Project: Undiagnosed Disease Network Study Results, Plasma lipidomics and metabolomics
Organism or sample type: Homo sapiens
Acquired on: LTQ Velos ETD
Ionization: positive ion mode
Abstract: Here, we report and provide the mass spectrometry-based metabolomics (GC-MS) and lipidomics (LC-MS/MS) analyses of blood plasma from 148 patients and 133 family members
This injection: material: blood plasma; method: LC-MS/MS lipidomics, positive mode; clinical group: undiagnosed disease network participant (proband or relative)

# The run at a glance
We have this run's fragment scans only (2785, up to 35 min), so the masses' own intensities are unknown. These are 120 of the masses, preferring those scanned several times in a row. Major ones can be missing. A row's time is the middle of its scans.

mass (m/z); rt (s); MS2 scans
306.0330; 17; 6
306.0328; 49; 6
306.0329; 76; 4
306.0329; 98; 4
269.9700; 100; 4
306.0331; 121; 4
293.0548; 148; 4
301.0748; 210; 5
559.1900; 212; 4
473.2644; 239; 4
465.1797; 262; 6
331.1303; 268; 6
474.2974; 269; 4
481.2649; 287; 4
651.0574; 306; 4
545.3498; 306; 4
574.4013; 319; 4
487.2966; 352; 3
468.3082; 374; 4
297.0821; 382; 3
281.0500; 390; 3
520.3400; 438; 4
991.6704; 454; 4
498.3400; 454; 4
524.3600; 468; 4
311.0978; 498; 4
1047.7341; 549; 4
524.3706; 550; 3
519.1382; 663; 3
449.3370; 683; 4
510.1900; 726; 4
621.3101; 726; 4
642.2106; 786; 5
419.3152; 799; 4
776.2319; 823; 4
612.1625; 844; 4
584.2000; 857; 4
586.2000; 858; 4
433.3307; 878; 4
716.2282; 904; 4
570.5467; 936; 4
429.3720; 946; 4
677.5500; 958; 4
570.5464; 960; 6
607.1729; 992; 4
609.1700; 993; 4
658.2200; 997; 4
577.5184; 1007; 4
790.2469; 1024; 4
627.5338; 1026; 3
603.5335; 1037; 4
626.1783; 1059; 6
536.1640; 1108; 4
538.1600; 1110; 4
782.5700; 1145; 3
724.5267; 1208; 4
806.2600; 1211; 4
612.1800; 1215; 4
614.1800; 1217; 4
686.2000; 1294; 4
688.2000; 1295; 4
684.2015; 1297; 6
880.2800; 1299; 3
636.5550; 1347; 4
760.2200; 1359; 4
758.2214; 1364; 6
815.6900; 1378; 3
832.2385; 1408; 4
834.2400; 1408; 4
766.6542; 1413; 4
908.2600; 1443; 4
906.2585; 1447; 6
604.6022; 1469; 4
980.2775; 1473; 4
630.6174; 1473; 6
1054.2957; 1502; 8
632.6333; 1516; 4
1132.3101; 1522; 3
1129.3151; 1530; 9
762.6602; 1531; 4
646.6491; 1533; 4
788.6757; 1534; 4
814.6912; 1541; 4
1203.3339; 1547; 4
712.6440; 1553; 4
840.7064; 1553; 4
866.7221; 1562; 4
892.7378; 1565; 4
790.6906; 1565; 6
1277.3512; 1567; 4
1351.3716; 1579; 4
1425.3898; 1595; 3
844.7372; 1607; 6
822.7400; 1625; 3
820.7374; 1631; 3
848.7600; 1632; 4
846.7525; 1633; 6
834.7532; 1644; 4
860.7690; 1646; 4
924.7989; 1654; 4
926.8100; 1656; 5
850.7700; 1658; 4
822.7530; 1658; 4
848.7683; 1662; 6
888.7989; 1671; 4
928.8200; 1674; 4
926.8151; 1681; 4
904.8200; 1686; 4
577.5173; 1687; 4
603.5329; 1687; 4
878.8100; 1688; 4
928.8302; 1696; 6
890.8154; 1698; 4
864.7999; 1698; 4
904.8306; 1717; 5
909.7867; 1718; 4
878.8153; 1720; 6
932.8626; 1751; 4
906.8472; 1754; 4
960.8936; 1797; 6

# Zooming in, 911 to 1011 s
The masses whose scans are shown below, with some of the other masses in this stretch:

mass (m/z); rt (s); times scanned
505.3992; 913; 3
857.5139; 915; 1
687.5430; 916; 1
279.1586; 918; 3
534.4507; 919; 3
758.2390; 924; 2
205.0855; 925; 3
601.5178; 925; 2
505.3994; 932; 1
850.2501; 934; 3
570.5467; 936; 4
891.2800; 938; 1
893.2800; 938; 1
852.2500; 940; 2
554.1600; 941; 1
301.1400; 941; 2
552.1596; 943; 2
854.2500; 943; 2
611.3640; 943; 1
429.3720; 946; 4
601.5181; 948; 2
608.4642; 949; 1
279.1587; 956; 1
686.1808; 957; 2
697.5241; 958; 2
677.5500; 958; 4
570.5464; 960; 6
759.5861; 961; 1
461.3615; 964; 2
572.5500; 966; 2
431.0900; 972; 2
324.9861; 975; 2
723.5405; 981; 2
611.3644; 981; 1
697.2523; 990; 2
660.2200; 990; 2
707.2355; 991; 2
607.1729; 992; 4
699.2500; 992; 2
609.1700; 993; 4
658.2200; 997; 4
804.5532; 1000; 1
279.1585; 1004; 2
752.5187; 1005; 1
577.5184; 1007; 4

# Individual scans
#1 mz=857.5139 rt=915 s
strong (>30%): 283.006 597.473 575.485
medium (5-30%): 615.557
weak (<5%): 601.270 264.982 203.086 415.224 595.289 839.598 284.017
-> Likely formula C43H79O13P ([M+Na]+, ion C43H79NaO13P+). A better scan would help confirm this.

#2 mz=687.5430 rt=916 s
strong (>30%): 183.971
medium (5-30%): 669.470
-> Likely inorganic or metal-containing ion.

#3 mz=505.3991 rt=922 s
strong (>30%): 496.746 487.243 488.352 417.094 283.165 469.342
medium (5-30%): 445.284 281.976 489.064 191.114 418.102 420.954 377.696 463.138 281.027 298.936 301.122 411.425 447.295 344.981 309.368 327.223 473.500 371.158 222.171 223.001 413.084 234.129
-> Tentative composition C30H53N2O4+. A better scan would help confirm this. Some main peaks are unassigned, so the spectrum may be mixed.

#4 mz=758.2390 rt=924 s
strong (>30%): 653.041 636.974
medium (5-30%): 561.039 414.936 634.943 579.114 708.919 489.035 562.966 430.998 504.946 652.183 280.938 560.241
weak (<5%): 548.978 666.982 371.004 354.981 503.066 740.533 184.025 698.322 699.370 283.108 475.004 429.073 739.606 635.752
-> Likely siloxane background ion. A better scan would help confirm this.

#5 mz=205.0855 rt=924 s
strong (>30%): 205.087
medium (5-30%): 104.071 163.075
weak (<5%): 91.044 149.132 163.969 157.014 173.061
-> Neutral losses: C2H2O to 163.075. Tentative composition C12H13O3+. A better scan would help confirm this.

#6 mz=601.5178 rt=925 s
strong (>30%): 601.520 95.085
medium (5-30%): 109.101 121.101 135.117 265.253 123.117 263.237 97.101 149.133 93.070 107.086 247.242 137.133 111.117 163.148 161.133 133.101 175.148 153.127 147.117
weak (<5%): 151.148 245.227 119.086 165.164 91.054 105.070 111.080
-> Likely formula C39H70O5 ([M+H-H2O]+, ion C39H69O4+).

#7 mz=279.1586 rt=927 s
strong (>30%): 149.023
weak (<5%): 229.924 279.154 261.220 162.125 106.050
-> Likely formula C16H22O4 ([M+H]+, ion C16H23O4+). Likely class: Benzene and substituted derivatives.
Candidates for C16H22O4 [M+H]+, with the chance of each: Dibutyl phthalate, CCCCOC(=O)c1ccccc1C(=O)OCCCC (0.27); Diisobutyl phthalate, CC(C)COC(=O)c1ccccc1C(=O)OCC(C)C (0.07); Octyl hydrogen phthalate, CCCCCCCCOC(=O)c1ccccc1C(=O)O (0.06); something else (0.60)

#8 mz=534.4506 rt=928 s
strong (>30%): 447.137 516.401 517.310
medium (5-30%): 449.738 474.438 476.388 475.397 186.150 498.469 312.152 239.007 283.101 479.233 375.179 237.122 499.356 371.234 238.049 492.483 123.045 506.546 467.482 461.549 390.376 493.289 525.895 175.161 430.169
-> Tentative composition C33H60NO4+. Some main peaks are unassigned, so the spectrum may be mixed.

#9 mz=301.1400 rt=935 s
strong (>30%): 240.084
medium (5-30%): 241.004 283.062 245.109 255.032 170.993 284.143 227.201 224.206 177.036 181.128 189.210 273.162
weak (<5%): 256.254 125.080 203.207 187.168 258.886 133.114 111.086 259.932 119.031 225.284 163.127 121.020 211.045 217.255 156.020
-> Tentative composition C16H22NaO4+. A better scan would help confirm this. Some main peaks are unassigned, so the spectrum may be mixed.

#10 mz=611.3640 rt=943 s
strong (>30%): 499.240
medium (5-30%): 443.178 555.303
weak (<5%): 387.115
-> Neutral losses: C4H8 to 555.303. Tentative composition C40H52O3P+.
Candidates for C40H51O3P [M+H]+, with the chance of each: CC(C)(C)c1ccc(OP(Oc2ccc(-c3ccccc3)cc2)Oc2ccc(C(C)(C)C)cc2C(C)(C)C)c(C(C)(C)C)c1 (in silico) (0.10); something else (0.90)

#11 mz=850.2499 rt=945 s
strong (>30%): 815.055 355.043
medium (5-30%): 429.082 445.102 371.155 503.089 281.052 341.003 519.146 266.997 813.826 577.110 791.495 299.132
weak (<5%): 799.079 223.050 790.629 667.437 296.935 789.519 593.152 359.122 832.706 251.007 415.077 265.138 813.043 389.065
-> Likely siloxane background ion. A better scan would help confirm this.

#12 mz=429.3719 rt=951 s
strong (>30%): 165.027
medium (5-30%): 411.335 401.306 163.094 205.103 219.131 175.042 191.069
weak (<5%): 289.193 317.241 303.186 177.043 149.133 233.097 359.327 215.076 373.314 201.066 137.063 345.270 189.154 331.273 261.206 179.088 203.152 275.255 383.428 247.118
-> Ion formula C29H49O2+; adduct and structure open. A better scan would help confirm this. Some main peaks are unassigned, so the spectrum may be mixed.

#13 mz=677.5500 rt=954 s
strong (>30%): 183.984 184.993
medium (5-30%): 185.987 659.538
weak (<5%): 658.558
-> Likely inorganic or metal-containing ion. A better scan would help confirm this.

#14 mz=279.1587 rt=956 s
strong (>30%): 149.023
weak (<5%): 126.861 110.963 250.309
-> Likely formula C16H22O4 ([M+H]+, ion C16H23O4+).
Candidates for C16H22O4 [M+H]+, with the chance of each: Dibutyl phthalate, CCCCOC(=O)c1ccccc1C(=O)OCCCC (0.27); Octyl hydrogen phthalate, CCCCCCCCOC(=O)c1ccccc1C(=O)O (0.07); Diisobutyl phthalate, CC(C)COC(=O)c1ccccc1C(=O)OCC(C)C (0.07); something else (0.59)

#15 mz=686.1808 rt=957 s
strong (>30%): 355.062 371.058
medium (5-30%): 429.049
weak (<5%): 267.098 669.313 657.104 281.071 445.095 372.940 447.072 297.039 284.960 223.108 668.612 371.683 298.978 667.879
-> Likely siloxane background ion. A better scan would help confirm this.

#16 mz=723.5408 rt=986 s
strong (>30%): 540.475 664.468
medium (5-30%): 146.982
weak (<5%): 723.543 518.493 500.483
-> Neutral losses: C3H9N to 664.468. Tentatively the lipid SM 34:2;O2 (C39H77N2O6P, [M+Na]+).

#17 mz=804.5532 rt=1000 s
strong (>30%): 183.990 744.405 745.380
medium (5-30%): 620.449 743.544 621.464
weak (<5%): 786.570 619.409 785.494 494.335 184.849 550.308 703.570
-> Ion formula C46H79NO8P+; adduct and structure open. A better scan would help confirm this. Some main peaks are unassigned, so the spectrum may be mixed.

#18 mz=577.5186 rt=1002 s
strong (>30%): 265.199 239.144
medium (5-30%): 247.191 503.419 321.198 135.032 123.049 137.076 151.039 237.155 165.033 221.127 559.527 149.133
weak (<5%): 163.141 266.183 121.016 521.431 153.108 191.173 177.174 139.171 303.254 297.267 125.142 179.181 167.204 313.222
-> Ion formula C37H69O4+; adduct and structure open. A better scan would help confirm this. Some main peaks are unassigned, so the spectrum may be mixed.

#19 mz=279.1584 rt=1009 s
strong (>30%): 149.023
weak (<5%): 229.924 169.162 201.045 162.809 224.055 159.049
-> Likely formula C16H22O4 ([M+H]+, ion C16H23O4+). Likely class: Benzene and substituted derivatives.

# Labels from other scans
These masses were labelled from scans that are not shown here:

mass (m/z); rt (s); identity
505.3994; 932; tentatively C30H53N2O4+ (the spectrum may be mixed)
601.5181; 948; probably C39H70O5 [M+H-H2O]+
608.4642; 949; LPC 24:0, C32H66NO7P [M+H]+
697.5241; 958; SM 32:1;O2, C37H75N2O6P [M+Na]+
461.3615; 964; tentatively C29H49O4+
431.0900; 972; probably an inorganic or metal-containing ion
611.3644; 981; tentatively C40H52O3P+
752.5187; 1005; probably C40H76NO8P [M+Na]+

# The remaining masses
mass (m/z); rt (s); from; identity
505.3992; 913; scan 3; tentatively C30H53N2O4+ (the spectrum may be mixed)
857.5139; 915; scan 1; probably C43H79O13P [M+Na]+
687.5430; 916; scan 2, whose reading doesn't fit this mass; not assigned
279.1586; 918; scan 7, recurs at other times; probably C16H22O4 [M+H]+ (perhaps background, or a peak's tail)
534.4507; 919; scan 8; tentatively C33H60NO4+ (the spectrum may be mixed)
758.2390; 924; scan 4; probably a siloxane background ion
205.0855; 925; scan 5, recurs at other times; tentatively C12H13O3+ (perhaps background, or a peak's tail)
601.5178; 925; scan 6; probably C39H70O5 [M+H-H2O]+
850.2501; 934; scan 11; probably a siloxane background ion
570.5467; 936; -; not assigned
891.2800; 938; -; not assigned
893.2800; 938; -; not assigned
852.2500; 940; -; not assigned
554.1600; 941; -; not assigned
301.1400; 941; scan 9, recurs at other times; tentatively C16H22NaO4+ (the spectrum may be mixed) (perhaps background, or a peak's tail)
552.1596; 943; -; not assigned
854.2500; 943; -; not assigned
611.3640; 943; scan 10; tentatively C40H52O3P+
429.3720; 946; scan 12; probably C29H49O2+ (the spectrum may be mixed)
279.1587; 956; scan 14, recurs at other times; probably C16H22O4 [M+H]+ (perhaps background, or a peak's tail)
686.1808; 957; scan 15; probably a siloxane background ion
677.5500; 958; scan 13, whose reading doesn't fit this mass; not assigned
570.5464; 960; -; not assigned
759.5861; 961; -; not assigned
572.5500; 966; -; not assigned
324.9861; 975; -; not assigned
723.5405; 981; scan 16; tentatively SM 34:2;O2, C39H77N2O6P [M+Na]+
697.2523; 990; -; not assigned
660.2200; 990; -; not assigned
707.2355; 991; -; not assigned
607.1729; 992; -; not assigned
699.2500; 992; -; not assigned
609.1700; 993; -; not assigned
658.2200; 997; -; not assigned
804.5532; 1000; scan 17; probably C46H79NO8P+ (the spectrum may be mixed)
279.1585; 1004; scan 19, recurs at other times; probably C16H22O4 [M+H]+ (perhaps background, or a peak's tail)
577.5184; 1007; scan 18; probably C37H69O4+ (the spectrum may be mixed)